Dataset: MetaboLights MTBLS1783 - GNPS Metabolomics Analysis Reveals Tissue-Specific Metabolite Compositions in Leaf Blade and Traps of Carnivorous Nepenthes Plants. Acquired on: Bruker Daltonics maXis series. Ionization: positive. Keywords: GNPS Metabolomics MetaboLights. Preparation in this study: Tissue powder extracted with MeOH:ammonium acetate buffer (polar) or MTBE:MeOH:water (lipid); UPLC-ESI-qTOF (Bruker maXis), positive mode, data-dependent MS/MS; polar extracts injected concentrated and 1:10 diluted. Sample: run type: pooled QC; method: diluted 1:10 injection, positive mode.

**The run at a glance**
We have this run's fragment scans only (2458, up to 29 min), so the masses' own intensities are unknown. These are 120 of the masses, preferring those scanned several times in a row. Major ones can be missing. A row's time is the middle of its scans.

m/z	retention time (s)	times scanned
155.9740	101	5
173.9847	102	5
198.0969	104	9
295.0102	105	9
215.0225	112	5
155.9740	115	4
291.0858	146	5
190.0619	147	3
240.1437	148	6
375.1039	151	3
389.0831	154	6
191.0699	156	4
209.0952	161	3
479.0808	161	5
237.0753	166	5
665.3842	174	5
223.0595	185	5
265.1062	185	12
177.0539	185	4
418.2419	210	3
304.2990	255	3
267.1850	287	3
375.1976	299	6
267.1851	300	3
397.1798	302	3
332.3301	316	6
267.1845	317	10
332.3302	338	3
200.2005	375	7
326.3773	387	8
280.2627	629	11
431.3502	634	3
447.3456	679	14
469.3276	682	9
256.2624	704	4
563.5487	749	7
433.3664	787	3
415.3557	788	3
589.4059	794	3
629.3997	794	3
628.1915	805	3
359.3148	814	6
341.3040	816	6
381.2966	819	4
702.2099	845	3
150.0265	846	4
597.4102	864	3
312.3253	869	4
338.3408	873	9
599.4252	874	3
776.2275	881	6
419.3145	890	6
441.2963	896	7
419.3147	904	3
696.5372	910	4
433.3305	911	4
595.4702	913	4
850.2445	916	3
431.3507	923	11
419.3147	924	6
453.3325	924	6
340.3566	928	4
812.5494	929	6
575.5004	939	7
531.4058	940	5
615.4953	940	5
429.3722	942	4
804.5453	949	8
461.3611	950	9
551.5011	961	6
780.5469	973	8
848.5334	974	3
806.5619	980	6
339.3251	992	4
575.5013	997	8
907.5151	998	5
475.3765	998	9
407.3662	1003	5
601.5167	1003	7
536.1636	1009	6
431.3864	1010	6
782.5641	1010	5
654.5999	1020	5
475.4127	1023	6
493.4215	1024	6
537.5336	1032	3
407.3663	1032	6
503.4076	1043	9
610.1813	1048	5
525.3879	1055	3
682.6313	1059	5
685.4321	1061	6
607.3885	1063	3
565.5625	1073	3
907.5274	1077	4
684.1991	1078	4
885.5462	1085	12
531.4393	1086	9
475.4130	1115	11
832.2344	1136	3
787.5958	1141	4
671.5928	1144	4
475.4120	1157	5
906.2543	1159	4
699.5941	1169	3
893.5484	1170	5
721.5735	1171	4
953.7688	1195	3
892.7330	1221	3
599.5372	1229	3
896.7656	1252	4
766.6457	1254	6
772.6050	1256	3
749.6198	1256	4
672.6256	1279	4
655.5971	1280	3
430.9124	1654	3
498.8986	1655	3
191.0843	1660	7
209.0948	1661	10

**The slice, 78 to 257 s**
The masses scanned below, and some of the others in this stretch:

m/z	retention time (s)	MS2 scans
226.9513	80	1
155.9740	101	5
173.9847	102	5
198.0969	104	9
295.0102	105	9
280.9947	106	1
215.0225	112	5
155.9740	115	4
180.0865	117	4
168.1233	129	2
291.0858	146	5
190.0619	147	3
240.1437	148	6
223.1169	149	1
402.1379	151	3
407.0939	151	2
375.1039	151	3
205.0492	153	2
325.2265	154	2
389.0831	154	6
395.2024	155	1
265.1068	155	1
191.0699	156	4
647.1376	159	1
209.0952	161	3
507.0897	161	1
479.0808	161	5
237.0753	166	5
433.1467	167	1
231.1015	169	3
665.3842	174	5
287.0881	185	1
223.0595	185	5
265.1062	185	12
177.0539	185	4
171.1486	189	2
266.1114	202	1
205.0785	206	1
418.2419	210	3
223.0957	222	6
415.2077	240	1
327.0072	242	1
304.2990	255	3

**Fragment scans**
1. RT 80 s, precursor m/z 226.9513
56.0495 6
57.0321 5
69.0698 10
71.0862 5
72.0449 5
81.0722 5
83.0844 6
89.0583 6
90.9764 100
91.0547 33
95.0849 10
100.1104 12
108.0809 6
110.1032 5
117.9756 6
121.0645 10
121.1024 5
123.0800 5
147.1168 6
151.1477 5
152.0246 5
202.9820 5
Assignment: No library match. Formula: undetermined.

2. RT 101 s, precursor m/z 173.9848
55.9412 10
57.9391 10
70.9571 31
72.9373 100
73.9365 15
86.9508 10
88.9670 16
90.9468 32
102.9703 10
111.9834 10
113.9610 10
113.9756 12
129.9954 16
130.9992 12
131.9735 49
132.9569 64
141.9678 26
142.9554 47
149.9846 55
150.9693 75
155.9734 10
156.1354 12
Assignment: Likely inorganic or metal-containing ion.

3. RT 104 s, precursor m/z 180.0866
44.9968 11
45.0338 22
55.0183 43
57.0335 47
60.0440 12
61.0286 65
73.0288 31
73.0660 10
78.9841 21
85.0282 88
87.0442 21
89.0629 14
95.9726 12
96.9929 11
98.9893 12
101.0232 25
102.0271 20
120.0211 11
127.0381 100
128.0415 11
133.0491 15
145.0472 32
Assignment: [M+NH4]+ of C6H10O5; a weak lead is 1,6-anhydro-b-glucose, OC1C2COC(O2)C(O)C1O or something close to it.
Fragment ions: 44.9968 CHO2+; 45.0338 C2H5O+; 55.0183 C3H3O+; 57.0335 C3H5O+; 61.0286 C2H5O2+; 73.0288 C3H5O2+; 85.0282 C4H5O2+; 87.0442 C4H7O2+; 96.9929 C4HO3+; 101.0232 C4H5O3+; 127.0381 C6H7O3+; 133.0491 C5H9O4+

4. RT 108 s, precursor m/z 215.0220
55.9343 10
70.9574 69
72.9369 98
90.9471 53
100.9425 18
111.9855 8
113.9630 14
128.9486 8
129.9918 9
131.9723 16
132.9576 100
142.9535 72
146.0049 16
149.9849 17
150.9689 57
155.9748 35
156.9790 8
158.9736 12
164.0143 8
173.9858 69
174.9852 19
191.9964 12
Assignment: Likely inorganic or metal-containing ion.

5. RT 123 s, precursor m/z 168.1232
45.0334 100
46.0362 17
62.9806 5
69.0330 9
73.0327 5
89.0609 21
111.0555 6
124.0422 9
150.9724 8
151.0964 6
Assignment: Best ion formula, uncertain: C6H18NO4+. This ion alone may not settle the call.
Fragment ions: 45.0334 C2H5O+; 69.0330 C4H5O+; 151.0964 C6H15O4+

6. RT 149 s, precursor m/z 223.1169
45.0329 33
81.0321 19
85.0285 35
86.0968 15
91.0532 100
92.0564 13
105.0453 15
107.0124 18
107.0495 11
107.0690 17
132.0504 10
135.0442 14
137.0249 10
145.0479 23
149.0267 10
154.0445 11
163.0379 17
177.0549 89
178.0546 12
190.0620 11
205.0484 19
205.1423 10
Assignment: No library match. Formula: undetermined. Low-mass fragments fit 107.0495 C7H7O+, 86.0968 C5H12N+, 45.0329 C2H5O+.

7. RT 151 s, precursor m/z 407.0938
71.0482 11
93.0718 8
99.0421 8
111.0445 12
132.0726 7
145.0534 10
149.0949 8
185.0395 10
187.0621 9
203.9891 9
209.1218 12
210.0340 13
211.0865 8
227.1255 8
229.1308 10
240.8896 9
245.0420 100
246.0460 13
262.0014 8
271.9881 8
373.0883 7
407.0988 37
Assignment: Best ion formula, uncertain: C17H20NaO10+. A better scan would help confirm this.
Fragment ions: 71.0482 C4H7O+; 99.0421 C3H8NaO2+; 111.0445 C6H7O2+; 149.0949 C10H13O+; 245.0420 C11H10NaO5+; 407.0988 precursor

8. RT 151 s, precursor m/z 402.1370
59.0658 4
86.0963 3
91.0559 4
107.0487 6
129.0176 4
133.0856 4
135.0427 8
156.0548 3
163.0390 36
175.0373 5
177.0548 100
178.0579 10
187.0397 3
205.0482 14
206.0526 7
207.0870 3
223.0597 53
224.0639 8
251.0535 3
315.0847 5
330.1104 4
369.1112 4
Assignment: Likely formula C17H20O10 ([M+NH4]+, ion C17H24NO10+).
Fragment ions: 107.0487 C7H7O+; 163.0390 C9H7O3+; 177.0548 C10H9O3+; 205.0482 C11H9O4+; 223.0597 C11H11O5+

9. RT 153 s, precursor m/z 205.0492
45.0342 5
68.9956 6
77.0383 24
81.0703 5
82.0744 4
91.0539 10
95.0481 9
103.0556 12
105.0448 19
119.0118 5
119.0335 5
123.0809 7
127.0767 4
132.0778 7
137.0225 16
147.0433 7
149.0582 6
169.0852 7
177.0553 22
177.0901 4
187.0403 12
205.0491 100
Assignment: Likely formula C11H8O4 ([M+H]+, ion C11H9O4+).

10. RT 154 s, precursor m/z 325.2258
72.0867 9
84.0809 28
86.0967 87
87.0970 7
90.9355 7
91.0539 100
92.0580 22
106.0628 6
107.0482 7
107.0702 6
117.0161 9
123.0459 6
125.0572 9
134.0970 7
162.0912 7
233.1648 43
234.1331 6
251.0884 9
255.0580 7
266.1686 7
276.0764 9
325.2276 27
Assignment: [M]+ of C21H29N2O, probably Denatonium, CC[N+](CC)(CC(=O)Nc1c(C)cccc1C)Cc1ccccc1.
Chance of each structure for C21H29N2O [M]+: 85% Denatonium, CC[N+](CC)(CC(=O)Nc1c(C)cccc1C)Cc1ccccc1; 15% something else
Fragment ions: 84.0809 C5H10N+; 86.0967 C5H12N+; 91.0539 C7H7+ benzyl/tropylium; 107.0482 C7H7O+; 134.0970 C9H12N+; 162.0912 C10H12NO+ (piece *CC(=O)Nc1c(C)cccc1C); 233.1648 C14H21N2O+; 325.2276 precursor

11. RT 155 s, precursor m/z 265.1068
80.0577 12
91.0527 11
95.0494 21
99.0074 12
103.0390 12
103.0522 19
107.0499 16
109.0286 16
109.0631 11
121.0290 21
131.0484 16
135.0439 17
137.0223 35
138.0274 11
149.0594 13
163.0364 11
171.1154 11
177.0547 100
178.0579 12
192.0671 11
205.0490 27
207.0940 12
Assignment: Best ion formula, uncertain: C14H17O5+.
Fragment ions: 95.0494 C6H7O+; 99.0074 C4H3O3+; 103.0390 C4H7O3+; 107.0499 C7H7O+; 109.0286 C6H5O2+; 121.0290 C7H5O2+; 131.0484 C9H7O+; 135.0439 C8H7O2+; 137.0223 C7H5O3+; 149.0594 C9H9O2+; 177.0547 C10H9O3+; 205.0490 C11H9O4+

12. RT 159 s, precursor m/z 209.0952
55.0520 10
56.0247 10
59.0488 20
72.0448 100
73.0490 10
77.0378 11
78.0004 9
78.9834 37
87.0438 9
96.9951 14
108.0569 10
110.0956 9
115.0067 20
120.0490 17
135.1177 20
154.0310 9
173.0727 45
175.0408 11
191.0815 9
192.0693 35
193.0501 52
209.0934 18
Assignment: Composition C7H17N2O3S+; not identified further. A better scan would help confirm this.

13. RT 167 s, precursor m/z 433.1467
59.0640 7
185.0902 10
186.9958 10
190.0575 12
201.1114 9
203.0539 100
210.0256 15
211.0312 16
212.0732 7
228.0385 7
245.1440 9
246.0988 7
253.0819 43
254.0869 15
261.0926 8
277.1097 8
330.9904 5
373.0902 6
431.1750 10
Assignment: Likely formula C20H26O9 ([M+Na]+, ion C20H26NaO9+). A better scan would help confirm this.
Fragment ions: 201.1114 C10H17O4+; 203.0539 C8H11O6+; 253.0819 C14H14NaO3+; 261.0926 C9H18NaO7+; 373.0902 C17H18NaO8+

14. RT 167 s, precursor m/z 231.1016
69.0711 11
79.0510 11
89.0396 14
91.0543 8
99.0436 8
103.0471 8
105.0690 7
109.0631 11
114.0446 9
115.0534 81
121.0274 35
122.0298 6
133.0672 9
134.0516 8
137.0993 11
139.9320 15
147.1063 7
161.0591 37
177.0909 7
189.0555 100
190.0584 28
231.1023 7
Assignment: Likely formula C14H14O3 ([M+H]+, ion C14H15O3+).
Chance of each structure for C14H14O3 [M+H]+: 35% 2-methyl-5-propan-2-yloxynaphthalene-1,4-dione, CC1=CC(=O)c2c(OC(C)C)cccc2C1=O; 65% something else
Fragment ions: 91.0543 C7H7+; 99.0436 C5H7O2+; 105.0690 C8H9+; 115.0534 C9H7+; 121.0274 C7H5O2+; 161.0591 C10H9O2+; 177.0909 C11H13O2+; 189.0555 C11H9O3+; 231.1023 precursor

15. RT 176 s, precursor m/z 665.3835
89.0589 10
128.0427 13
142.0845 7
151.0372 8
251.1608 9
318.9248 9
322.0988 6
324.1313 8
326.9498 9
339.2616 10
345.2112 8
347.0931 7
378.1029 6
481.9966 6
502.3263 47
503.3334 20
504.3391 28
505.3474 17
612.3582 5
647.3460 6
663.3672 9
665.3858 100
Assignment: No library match. Formula: undetermined. Neutral losses: C6H10O5 to 503.3334. Low-mass fragments fit 89.0589 C4H9O2+.

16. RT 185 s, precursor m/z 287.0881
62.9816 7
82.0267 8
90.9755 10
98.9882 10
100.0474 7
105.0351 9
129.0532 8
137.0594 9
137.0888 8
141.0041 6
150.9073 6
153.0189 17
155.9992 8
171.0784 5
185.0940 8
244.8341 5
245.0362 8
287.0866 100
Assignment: Best ion formula, uncertain: C14H16NaO5+. A better scan would help confirm this.

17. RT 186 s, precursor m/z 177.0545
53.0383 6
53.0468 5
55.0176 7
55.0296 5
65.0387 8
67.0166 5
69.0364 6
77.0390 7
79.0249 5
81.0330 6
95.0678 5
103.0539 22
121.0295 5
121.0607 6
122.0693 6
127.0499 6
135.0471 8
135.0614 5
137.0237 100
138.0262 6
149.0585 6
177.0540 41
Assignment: Likely formula C10H8O3 ([M+H]+, ion C10H9O3+). A better scan would help confirm this.
Chance of each structure for C10H8O3 [M+H]+: 14% 5-hydroxy-2-methylchromone, Cc1cc(=O)c2c(O)cccc2o1; 4% 8-Hydroxy-2-methyl-4H-1-benzopyran-4-one, Cc1cc(=O)c2cccc(O)c2o1; 3% 7-Hydroxy-2-methyl-4H-chromen-4-one, Cc1cc(=O)c2ccc(O)cc2o1; 79% something else
Fragment ions: 53.0383 C4H5+; 55.0176 C3H3O+; 65.0387 C5H5+; 77.0390 C6H5+; 81.0330 C5H5O+; 103.0539 C8H7+; 137.0237 C7H5O3+; 149.0585 C9H9O2+; 177.0540 precursor

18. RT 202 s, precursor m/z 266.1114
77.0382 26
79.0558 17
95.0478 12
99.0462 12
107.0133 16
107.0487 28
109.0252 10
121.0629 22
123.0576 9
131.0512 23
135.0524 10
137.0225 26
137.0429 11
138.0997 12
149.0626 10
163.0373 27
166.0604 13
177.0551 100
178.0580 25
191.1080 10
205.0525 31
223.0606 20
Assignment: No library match. Formula: undetermined. Low-mass fragments fit 77.0382 C6H5+.

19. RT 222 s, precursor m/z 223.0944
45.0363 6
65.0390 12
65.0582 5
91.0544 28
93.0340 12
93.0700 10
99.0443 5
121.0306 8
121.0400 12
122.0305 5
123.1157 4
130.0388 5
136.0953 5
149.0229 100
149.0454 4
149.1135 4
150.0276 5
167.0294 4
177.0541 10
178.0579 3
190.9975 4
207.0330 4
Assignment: [M+H]+ of C12H14O4, probably Diethyl phthalate, CCOC(=O)c1ccccc1C(=O)OCC. Class: Benzene and substituted derivatives.
Chance of each structure for C12H14O4 [M+H]+: 71% Diethyl phthalate, CCOC(=O)c1ccccc1C(=O)OCC; 29% something else
Fragment ions: 65.0390 C5H5+; 91.0544 C7H7+; 93.0340 C6H5O+; 93.0700 C7H9+; 99.0443 C5H7O2+; 149.0229 C8H5O3+; 177.0541 C10H9O3+

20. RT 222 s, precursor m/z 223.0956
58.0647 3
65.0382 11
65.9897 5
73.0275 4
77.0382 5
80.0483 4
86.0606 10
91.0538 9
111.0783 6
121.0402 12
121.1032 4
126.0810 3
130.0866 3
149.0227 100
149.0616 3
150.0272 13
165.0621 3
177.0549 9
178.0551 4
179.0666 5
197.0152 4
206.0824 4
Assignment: [M+H]+ of C12H14O4, probably Diethyl phthalate, CCOC(=O)c1ccccc1C(=O)OCC. A better scan would help confirm this.
Chance of each structure for C12H14O4 [M+H]+: 74% Diethyl phthalate, CCOC(=O)c1ccccc1C(=O)OCC; 6% 3,3-diethoxy-2-benzofuran-1-one, CCOC1(OCC)OC(=O)c2ccccc21; 20% something else
Fragment ions: 65.0382 C5H5+; 77.0382 C6H5+ phenyl; 91.0538 C7H7+; 149.0227 C8H5O3+; 177.0549 C10H9O3+

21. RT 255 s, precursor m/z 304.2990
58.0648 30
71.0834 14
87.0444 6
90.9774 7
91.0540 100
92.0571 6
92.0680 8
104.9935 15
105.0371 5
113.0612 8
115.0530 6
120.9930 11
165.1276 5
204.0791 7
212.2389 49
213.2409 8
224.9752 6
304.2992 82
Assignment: Composition C21H38N+; not identified further. A better scan would help confirm this.
Fragment ions: 58.0648 C3H8N+; 91.0540 C7H7+; 304.2992 precursor

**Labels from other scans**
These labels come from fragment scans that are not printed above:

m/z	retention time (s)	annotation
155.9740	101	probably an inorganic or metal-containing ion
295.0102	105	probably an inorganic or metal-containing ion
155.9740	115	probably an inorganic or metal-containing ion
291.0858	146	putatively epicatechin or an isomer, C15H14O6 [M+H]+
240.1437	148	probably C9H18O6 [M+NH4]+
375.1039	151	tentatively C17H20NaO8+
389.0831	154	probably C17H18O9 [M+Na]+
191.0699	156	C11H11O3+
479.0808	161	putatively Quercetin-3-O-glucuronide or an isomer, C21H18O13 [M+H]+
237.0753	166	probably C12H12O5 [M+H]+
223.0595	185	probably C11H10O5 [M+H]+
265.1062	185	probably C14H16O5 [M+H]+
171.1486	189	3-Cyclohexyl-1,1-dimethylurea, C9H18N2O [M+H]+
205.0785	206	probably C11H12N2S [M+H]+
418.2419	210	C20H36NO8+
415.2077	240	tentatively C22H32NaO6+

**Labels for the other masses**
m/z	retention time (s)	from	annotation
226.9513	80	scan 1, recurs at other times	unknown (perhaps background, or a peak's tail)
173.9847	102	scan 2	probably an inorganic or metal-containing ion
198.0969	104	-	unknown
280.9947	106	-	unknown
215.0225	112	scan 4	probably an inorganic or metal-containing ion
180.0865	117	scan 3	tentatively 1,6-anhydro-b-glucose or an isomer, C6H10O5 [M+NH4]+
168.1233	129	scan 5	tentatively C6H18NO4+
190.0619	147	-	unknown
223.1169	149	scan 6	unknown
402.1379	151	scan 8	probably C17H20O10 [M+NH4]+
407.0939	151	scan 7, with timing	probably [M+Na]+ of the molecule that gives 402.1379 (C17H20O10)
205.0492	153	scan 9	probably C11H8O4 [M+H]+
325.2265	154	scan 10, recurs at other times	likely Denatonium, C21H29N2O [M]+, usually a lab contaminant (perhaps background, or a peak's tail)
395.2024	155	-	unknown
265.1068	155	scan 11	tentatively C14H17O5+
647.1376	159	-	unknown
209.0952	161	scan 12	probably C7H17N2O3S+
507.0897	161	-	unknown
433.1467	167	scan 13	probably C20H26O9 [M+Na]+
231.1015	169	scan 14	probably C14H14O3 [M+H]+
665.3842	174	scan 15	unknown
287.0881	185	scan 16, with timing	probably [M+Na]+ of the molecule that gives 265.1062 (C14H16O5)
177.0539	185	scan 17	probably C10H8O3 [M+H]+
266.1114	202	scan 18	unknown
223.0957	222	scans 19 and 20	likely Diethyl phthalate, C12H14O4 [M+H]+, usually a lab contaminant
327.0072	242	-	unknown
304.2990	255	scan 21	probably C21H38N+

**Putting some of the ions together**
- At 151 s, 2 masses probably come from one molecule, C17H20O10: 402.1379 [M+NH4]+ and 407.0939 [M+Na]+.
- At 185 s, 2 masses probably come from one molecule, C14H16O5: 265.1062 [M+H]+ and 287.0881 [M+Na]+.